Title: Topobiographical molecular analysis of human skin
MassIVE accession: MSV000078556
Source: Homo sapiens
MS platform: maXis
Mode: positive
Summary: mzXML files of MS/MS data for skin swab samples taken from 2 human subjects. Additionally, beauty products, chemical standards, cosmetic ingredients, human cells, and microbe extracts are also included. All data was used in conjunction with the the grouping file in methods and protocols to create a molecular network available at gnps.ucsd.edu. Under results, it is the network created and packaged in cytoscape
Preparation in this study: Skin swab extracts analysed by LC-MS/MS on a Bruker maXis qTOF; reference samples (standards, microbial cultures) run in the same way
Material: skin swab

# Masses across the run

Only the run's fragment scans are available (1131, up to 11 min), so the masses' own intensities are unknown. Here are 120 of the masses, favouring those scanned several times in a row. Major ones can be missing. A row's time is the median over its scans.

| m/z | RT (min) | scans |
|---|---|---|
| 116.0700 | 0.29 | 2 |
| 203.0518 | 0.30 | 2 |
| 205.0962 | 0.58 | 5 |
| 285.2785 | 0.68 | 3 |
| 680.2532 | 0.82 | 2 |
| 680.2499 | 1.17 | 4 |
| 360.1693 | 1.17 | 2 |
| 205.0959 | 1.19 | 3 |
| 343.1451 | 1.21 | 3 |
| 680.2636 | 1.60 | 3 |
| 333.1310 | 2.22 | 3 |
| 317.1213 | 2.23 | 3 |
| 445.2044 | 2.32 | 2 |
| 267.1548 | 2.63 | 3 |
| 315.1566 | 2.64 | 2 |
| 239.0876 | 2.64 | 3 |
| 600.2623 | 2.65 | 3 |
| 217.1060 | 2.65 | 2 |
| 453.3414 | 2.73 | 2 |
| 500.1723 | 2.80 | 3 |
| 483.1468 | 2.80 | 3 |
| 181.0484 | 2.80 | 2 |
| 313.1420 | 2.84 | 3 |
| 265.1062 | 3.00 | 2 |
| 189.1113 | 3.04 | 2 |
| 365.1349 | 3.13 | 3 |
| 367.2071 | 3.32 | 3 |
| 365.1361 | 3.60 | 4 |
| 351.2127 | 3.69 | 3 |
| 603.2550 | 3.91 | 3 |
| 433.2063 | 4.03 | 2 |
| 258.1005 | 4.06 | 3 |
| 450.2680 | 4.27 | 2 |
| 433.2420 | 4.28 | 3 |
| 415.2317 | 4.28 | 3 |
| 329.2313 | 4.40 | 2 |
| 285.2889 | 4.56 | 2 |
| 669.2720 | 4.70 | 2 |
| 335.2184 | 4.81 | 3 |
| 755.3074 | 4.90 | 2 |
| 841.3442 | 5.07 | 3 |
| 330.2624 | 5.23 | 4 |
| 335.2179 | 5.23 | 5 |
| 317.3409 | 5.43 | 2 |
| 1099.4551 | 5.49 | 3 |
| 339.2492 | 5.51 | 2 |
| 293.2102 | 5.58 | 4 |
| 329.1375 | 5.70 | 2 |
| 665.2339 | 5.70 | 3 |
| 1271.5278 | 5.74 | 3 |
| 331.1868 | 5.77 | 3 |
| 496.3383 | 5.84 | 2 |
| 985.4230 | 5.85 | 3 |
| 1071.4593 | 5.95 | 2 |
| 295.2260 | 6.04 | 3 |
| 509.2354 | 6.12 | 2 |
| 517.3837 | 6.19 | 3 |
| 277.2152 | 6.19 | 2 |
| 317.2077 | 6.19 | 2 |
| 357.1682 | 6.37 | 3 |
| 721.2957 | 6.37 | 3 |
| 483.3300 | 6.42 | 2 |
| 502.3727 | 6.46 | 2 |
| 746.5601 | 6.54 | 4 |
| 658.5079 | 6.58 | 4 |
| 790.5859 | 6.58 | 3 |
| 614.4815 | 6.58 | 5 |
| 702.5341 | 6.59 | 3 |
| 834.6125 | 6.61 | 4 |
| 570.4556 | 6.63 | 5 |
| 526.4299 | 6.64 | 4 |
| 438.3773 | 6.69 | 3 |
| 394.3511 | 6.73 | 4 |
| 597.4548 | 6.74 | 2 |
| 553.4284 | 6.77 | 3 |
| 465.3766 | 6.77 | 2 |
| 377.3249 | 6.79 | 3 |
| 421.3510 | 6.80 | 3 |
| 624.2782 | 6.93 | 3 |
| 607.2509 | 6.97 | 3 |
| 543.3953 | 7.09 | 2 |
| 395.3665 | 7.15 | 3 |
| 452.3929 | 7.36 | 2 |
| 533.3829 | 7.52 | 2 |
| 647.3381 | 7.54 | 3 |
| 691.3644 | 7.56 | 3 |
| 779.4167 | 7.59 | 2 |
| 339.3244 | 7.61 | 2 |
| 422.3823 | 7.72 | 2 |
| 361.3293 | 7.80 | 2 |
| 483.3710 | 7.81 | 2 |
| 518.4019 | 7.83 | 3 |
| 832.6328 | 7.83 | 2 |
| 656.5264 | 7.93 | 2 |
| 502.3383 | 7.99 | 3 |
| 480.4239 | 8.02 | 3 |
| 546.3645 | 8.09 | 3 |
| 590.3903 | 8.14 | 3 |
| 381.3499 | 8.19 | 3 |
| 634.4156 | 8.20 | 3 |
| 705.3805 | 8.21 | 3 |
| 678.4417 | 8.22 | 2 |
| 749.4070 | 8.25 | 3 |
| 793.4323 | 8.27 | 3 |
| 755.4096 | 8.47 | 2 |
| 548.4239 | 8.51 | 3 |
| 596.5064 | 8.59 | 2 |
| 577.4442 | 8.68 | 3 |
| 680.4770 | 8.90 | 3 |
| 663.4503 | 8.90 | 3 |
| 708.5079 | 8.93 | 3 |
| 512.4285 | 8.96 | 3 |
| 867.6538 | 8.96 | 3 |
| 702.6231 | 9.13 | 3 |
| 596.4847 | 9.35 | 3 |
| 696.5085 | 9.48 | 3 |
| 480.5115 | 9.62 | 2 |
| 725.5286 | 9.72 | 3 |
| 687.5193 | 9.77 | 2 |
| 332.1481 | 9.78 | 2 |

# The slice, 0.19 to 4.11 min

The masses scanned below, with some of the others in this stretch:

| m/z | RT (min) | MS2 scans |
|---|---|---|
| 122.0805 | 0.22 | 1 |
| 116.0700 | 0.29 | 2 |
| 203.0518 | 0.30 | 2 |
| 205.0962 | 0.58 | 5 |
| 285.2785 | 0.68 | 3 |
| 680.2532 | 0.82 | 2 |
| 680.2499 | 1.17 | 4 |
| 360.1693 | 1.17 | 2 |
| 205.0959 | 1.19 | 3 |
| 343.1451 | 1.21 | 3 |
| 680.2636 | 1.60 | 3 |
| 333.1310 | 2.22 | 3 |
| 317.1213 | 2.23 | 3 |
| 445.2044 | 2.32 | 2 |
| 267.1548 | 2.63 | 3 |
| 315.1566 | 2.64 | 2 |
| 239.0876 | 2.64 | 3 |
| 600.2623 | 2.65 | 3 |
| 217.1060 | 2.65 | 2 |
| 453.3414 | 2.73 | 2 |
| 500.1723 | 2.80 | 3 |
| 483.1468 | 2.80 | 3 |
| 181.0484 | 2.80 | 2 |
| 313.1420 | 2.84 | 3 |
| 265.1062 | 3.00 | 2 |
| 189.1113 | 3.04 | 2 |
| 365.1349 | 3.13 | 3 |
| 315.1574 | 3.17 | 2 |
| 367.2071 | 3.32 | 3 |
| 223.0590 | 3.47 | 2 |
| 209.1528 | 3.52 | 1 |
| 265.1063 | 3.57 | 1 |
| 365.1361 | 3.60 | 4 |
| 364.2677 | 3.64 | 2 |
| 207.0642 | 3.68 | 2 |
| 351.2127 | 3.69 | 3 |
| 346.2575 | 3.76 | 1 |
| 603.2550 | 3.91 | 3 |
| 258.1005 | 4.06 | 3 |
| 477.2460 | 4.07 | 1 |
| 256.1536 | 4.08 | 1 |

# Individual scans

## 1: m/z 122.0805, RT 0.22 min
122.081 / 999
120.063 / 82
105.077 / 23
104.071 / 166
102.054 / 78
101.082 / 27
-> Likely formula C4H11NO3 ([M+H]+, ion C4H12NO3+).

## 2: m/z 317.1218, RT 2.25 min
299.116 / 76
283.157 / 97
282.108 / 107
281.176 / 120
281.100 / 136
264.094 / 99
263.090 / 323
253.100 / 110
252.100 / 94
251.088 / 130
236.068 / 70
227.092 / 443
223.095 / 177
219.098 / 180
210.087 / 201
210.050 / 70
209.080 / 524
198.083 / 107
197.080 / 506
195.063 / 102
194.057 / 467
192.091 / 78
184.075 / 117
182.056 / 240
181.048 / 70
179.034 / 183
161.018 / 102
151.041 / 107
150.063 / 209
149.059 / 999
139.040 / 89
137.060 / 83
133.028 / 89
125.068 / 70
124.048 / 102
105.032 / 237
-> Likely formula C14H20O8 ([M+H]+, ion C14H21O8+). Confidence 0.95.
Peaks: 105.032 = C7H5O+; 133.028 = C8H5O2+; 137.060 = C8H9O2+; 139.040 = C7H7O3+; 149.059 = C9H9O2+; 181.048 = C9H9O4+; 197.080 = C10H13O4+; 209.080 = C11H13O4+; 219.098 = C13H15O3+; 223.095 = C12H15O4+ (C2H6O4 lost); 227.092 = C11H15O5+ (C3H6O3 lost); 251.088 = C13H15O5+; 263.090 = C14H15O5+ (3 H2O lost); 281.100 = C14H17O6+ (2 H2O lost)

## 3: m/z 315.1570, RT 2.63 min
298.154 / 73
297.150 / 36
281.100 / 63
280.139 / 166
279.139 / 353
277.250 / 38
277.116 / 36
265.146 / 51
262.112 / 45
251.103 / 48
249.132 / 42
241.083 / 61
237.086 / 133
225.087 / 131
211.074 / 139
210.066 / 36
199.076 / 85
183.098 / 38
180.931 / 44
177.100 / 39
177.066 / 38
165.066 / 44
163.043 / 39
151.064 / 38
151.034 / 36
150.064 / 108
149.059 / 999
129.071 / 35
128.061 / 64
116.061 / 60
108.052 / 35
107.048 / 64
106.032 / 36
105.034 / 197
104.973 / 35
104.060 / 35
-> Likely formula C19H22O4 ([M+H]+, ion C19H23O4+). Confidence 0.92. Class: Benzene and substituted derivatives.
Peaks: 105.034 = C7H5O+; 107.048 = C7H7O+; 149.059 = C9H9O2+; 199.076 = C13H11O2+; 211.074 = C14H11O2+; 225.087 = C15H13O2+ (C4H10O2 lost); 241.083 = C15H13O3+ (C4H10O lost); 251.103 = C17H15O2+; 279.139 = C19H19O2+ (2 H2O lost)

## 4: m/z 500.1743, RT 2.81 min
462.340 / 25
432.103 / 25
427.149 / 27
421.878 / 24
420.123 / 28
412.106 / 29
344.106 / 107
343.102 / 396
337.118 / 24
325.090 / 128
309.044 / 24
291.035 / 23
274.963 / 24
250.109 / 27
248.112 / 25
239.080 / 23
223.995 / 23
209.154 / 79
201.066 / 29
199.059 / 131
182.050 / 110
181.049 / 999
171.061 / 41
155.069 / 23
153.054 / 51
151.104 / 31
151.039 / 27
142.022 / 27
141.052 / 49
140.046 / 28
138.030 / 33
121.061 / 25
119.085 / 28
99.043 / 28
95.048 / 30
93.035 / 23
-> Likely formula C22H26O12 ([M+NH4]+, ion C22H30NO12+). Confidence 0.94. Class: Tannins.
Peaks: 153.054 = C8H9O3+; 181.049 = C9H9O4+; 199.059 = C9H11O5+; 209.154 = C13H21O2+; 325.090 = C15H17O8+; 343.102 = C15H19O9+
Chance of each structure for C22H26O12 [M+NH4]+: 4-Hydroxy-2-methoxyphenol 1-O-(6-O-syringoyl)glucoside, COc1cc(O)ccc1OC1OC(COC(=O)c2cc(OC)c(O)c(OC)c2)C(O)C(O)C1O 0.23; COc1cc(OC2OC(COC(=O)c3cc(OC)c(O)c(OC)c3)C(O)C(O)C2O)ccc1O 0.12; something else 0.65

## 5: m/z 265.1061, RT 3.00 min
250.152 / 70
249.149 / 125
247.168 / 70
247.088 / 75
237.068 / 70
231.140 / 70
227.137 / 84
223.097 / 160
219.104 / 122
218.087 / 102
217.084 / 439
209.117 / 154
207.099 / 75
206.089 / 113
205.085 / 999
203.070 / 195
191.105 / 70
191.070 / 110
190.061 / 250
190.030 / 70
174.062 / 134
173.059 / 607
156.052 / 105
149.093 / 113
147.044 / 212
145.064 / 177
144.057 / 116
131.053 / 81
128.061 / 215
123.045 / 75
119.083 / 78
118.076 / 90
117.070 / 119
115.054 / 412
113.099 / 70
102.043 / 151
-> Composition C14H17O5+; not identified further. Confidence 0.99.
Peaks: 115.054 = C9H7+; 117.070 = C9H9+; 119.083 = C9H11+; 123.045 = C7H7O2+; 145.064 = C10H9O+; 147.044 = C9H7O2+; 173.059 = C11H9O2+ (C3H8O3 lost); 191.070 = C11H11O3+ (C3H6O2 lost); 191.105 = C12H15O2+ (C2H2O3 lost); 203.070 = C12H11O3+ (C2H6O2 lost); 205.085 = C12H13O3+ (C2H4O2 lost); 207.099 = C12H15O3+ (C2H2O2 lost); 209.117 = C12H17O3+ (C2O2 lost); 217.084 = C13H13O3+ (CH4O2 lost); 223.097 = C12H15O4+ (C2H2O lost)

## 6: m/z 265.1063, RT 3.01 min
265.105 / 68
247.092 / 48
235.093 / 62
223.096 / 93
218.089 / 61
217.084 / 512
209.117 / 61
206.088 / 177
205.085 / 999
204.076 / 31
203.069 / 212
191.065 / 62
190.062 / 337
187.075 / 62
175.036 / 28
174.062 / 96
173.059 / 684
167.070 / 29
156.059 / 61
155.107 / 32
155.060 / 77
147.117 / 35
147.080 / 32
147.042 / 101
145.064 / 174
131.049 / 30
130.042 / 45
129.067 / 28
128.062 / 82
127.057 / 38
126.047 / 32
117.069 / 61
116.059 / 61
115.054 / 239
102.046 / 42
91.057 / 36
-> Composition C14H17O5+; not identified further. Confidence 1.00.
Peaks: 115.054 = C9H7+; 117.069 = C9H9+; 145.064 = C10H9O+; 147.042 = C9H7O2+; 173.059 = C11H9O2+ (C3H8O3 lost); 187.075 = C12H11O2+ (C2H6O3 lost); 203.069 = C12H11O3+ (C2H6O2 lost); 205.085 = C12H13O3+ (C2H4O2 lost); 209.117 = C12H17O3+ (C2O2 lost); 217.084 = C13H13O3+ (CH4O2 lost); 223.096 = C12H15O4+ (C2H2O lost); 235.093 = C13H15O4+ (CH2O lost); 265.105 = C14H17O5+ (precursor)

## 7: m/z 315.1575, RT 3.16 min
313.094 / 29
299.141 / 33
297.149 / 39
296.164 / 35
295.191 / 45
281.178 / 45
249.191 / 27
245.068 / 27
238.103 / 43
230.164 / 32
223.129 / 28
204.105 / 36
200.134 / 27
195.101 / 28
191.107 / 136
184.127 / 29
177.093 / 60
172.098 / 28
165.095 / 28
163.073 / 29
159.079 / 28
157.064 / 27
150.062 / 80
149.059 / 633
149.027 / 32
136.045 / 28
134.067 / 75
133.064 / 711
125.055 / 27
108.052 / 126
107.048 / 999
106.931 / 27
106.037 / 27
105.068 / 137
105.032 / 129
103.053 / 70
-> Composition C19H23O4+; not identified further. Confidence 1.00. Class: Diarylheptanoids. May be an in-source fragment.
Peaks: 103.053 = C8H7+; 105.032 = C7H5O+; 105.068 = C8H9+; 107.048 = C7H7O+; 133.064 = C9H9O+; 149.059 = C9H9O2+; 191.107 = C12H15O2+

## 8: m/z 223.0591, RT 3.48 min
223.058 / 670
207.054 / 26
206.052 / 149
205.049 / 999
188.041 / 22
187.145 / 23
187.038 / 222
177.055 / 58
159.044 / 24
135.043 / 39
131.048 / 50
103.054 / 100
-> Likely formula C11H10O5 ([M+H]+, ion C11H11O5+). Confidence 0.94.
Peaks: 103.054 = C8H7+; 131.048 = C9H7O+ (C2H4O4 lost); 177.055 = C10H9O3+ (CH2O2 lost); 187.038 = C11H7O3+ (2 H2O lost); 205.049 = C11H9O4+ (H2O lost); 223.058 = C11H11O5+ (precursor)
Chance of each structure for C11H10O5 [M+H]+: Ochratoxin beta, CC1Cc2ccc(C(=O)O)c(O)c2C(=O)O1 0.12; 2-Succinylbenzoate, O=C(O)CCC(=O)c1ccccc1C(=O)O 0.06; CC1(O)Cc2c(C(=O)O)ccc(C(=O)O)c21 0.04; 2-hydroxy-4-prop-2-enylbenzene-1,3-dicarboxylic acid, C=CCc1ccc(C(=O)O)c(O)c1C(=O)O 0.03; 5-hydroxy-2,3-dihydro-1H-indene-4,6-dicarboxylic acid, O=C(O)c1cc2c(c(C(=O)O)c1O)CCC2 0.03; something else 0.72

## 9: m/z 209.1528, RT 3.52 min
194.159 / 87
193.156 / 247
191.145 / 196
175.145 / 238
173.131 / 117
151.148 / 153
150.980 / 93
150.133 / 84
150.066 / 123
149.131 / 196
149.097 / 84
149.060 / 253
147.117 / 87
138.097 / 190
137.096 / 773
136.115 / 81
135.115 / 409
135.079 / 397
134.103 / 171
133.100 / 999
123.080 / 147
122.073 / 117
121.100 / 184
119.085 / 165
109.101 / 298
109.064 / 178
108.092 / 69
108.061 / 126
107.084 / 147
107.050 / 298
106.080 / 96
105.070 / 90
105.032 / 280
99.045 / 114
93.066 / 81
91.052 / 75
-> Composition C13H21O2+; not identified further. Confidence 0.92.
Peaks: 91.052 = C7H7+; 99.045 = C5H7O2+; 105.032 = C7H5O+; 105.070 = C8H9+; 107.050 = C7H7O+; 107.084 = C8H11+; 109.064 = C7H9O+; 109.101 = C8H13+; 119.085 = C9H11+ (C4H10O2 lost); 121.100 = C9H13+ (C4H8O2 lost); 123.080 = C8H11O+ (C5H10O lost); 133.100 = C10H13+ (C3H8O2 lost); 135.079 = C9H11O+ (C4H10O lost); 135.115 = C10H15+ (C3H6O2 lost); 137.096 = C9H13O+ (C4H8O lost); 147.117 = C11H15+ (C2H6O2 lost); 149.097 = C10H13O+ (C3H8O lost); 149.131 = C11H17+ (C2H4O2 lost); 151.148 = C11H19+ (C2H2O2 lost); 173.131 = C13H17+ (2 H2O lost)

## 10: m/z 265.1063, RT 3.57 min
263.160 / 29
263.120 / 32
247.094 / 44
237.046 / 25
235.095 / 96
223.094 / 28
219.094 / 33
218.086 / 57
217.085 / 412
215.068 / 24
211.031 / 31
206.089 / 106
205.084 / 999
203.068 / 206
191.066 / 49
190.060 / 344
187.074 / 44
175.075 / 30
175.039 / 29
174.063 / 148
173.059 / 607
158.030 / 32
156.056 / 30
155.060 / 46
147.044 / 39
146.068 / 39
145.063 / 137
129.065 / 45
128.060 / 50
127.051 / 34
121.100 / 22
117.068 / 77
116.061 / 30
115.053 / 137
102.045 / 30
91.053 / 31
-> Composition C14H17O5+; not identified further. Confidence 1.00.
Peaks: 115.053 = C9H7+; 117.068 = C9H9+; 145.063 = C10H9O+; 173.059 = C11H9O2+ (C3H8O3 lost); 187.074 = C12H11O2+ (C2H6O3 lost); 203.068 = C12H11O3+ (C2H6O2 lost); 205.084 = C12H13O3+ (C2H4O2 lost); 217.085 = C13H13O3+ (CH4O2 lost); 235.095 = C13H15O4+ (CH2O lost); 247.094 = C14H15O4+ (H2O lost)

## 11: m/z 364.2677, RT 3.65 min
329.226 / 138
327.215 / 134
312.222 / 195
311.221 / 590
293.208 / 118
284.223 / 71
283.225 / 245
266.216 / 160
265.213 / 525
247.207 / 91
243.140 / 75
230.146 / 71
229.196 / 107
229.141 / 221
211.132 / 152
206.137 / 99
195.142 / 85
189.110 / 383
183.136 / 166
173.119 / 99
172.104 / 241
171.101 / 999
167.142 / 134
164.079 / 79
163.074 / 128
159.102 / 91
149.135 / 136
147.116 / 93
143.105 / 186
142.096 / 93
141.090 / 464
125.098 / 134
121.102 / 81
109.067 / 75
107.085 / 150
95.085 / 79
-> Ion formula probably C18H38NO6+. Confidence 0.58.
Peaks: 95.085 = C7H11+; 107.085 = C8H11+; 121.102 = C9H13+; 141.090 = C8H13O2+; 143.105 = C8H15O2+; 147.116 = C11H15+; 159.102 = C8H15O3+; 163.074 = C10H11O2+; 167.142 = C11H19O+; 171.101 = C9H15O3+; 183.136 = C11H19O2+; 189.110 = C9H17O4+; 206.137 = C9H20NO4+; 229.196 = C17H25+; 265.213 = C17H29O2+; 283.225 = C17H31O3+; 284.223 = C16H30NO3+; 293.208 = C18H29O3+; 311.221 = C18H31O4+ (2 H2O + NH3 lost)

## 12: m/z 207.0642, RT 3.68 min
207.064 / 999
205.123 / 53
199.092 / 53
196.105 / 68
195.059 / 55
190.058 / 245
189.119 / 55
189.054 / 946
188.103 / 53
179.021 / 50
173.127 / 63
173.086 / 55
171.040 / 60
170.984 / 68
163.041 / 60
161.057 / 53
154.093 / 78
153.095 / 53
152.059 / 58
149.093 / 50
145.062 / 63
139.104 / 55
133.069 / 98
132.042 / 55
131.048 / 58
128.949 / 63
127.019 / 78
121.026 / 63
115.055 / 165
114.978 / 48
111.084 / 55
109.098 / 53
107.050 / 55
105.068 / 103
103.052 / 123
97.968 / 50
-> Ion formula probably C11H11O4+. Confidence 0.58.
Peaks: 103.052 = C8H7+; 105.068 = C8H9+; 107.050 = C7H7O+; 115.055 = C9H7+ (C2H4O4 lost); 121.026 = C7H5O2+ (C4H6O2 lost); 131.048 = C9H7O+ (C2H4O3 lost); 161.057 = C10H9O2+ (CH2O2 lost); 189.054 = C11H9O3+ (H2O lost); 207.064 = C11H11O4+ (precursor)

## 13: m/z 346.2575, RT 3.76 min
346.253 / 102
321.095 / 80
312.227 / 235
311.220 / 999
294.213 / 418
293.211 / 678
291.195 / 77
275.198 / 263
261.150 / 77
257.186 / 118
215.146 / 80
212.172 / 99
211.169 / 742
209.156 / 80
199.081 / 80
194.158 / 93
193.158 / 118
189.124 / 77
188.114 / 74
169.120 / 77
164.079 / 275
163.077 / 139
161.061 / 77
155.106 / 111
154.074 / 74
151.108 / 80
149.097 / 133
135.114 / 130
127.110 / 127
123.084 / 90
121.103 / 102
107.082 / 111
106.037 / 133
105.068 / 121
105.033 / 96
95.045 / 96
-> Likely formula C18H32O5 ([M+NH4]+, ion C18H36NO5+). Confidence 0.92.
Peaks: 105.033 = C7H5O+; 105.068 = C8H9+; 127.110 = C8H15O+; 135.114 = C10H15+; 149.097 = C10H13O+; 155.106 = C9H15O2+; 169.120 = C10H17O2+; 189.124 = C13H17O+; 211.169 = C13H23O2+; 257.186 = C18H25O+; 275.198 = C18H27O2+; 293.211 = C18H29O3+ (2 H2O + NH3 lost); 311.220 = C18H31O4+ (H2O + NH3 lost); 346.253 = C18H36NO5+ (precursor)

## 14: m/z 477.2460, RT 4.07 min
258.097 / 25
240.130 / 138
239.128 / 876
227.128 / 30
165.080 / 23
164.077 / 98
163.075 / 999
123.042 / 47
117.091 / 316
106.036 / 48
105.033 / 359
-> Composition C26H37O8+; not identified further. Confidence 0.99. Class: Benzene and substituted derivatives.
Peaks: 105.033 = C7H5O+; 117.091 = C6H13O2+; 123.042 = C7H7O2+; 163.075 = C10H11O2+; 239.128 = C13H19O4+

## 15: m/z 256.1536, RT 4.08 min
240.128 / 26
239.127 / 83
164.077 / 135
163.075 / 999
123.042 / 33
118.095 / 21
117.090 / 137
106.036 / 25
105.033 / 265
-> Likely formula C13H18O4 ([M+NH4]+, ion C13H22NO4+). Confidence 0.98. Class: Benzene and substituted derivatives.
Peaks: 105.033 = C7H5O+; 117.090 = C6H13O2+; 163.075 = C10H11O2+; 239.127 = C13H19O4+ (NH3 lost)
Chance of each structure for C13H18O4 [M+NH4]+: 1-(2-hydroxypropoxy)propan-2-yl benzoate, CC(O)COCC(C)OC(=O)c1ccccc1 0.28; 1-(1-hydroxypropan-2-yloxy)propan-2-yl benzoate, CC(CO)OCC(C)OC(=O)c1ccccc1 0.09; 2-(2-hydroxypropoxy)propyl benzoate, CC(O)COC(C)COC(=O)c1ccccc1 0.07; 2-(1-hydroxypropan-2-yloxy)propyl benzoate, CC(CO)OC(C)COC(=O)c1ccccc1 0.03; something else 0.53

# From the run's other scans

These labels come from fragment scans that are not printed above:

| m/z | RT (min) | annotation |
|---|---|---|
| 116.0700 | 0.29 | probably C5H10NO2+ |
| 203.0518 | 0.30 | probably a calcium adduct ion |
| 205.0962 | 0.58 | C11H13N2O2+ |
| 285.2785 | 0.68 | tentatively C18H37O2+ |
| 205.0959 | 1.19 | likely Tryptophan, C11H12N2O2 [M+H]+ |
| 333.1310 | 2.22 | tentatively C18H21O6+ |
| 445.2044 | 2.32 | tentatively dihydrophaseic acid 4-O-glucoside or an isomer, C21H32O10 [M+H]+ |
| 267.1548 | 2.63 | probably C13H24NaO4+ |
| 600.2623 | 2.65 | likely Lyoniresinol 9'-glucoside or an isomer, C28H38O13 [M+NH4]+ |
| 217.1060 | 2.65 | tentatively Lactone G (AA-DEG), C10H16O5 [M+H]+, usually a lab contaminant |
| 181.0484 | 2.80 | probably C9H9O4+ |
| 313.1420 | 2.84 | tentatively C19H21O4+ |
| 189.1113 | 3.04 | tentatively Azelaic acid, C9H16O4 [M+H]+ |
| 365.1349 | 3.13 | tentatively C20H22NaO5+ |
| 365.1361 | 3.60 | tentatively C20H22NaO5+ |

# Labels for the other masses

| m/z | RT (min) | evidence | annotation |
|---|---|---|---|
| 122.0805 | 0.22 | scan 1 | probably C4H11NO3 [M+H]+ |
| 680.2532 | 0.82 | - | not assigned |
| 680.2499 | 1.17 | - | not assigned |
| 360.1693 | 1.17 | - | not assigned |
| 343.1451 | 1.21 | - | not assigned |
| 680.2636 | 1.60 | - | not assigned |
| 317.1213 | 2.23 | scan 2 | probably C14H20O8 [M+H]+ |
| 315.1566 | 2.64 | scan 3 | probably C19H22O4 [M+H]+ |
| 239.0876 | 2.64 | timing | probably [M+Na]+ of the molecule that gives 217.1060 (tentatively Lactone G (AA-DEG)), usually a lab contaminant |
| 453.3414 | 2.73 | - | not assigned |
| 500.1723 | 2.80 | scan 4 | probably C22H26O12 [M+NH4]+ |
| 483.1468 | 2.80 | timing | probably [M+H]+ of the molecule that gives 500.1723 (C22H26O12) |
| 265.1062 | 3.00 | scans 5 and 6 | C14H17O5+ |
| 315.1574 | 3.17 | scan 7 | C19H23O4+ |
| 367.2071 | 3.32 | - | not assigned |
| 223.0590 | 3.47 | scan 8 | probably C11H10O5 [M+H]+ |
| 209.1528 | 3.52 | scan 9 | C13H21O2+ |
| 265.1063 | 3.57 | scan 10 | C14H17O5+ |
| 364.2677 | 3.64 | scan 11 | tentatively C18H38NO6+ |
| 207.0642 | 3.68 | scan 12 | tentatively C11H11O4+ |
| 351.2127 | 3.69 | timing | probably [M+Na]+ of the molecule that gives 346.2575 (C18H32O5) |
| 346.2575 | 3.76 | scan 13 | probably C18H32O5 [M+NH4]+ |
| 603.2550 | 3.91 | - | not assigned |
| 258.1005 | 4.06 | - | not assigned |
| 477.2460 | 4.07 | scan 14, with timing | probably [2M+H]+ of the molecule that gives 256.1536 (C13H18O4) |
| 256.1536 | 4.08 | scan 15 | probably C13H18O4 [M+NH4]+ |

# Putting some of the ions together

- At 2.65 min, 2 masses probably come from one molecule, tentatively Lactone G (AA-DEG) (C10H16O5), usually a lab contaminant: 217.1060 [M+H]+ and 239.0876 [M+Na]+.
- At 2.80 min, 2 masses probably come from one molecule, C22H26O12: 500.1723 [M+NH4]+ and 483.1468 [M+H]+.
- At 3.76 min, 2 masses probably come from one molecule, C18H32O5: 346.2575 [M+NH4]+ and 351.2127 [M+Na]+.
- At 4.08 min, 2 masses probably come from one molecule, C13H18O4: 256.1536 [M+NH4]+ and 477.2460 [2M+H]+.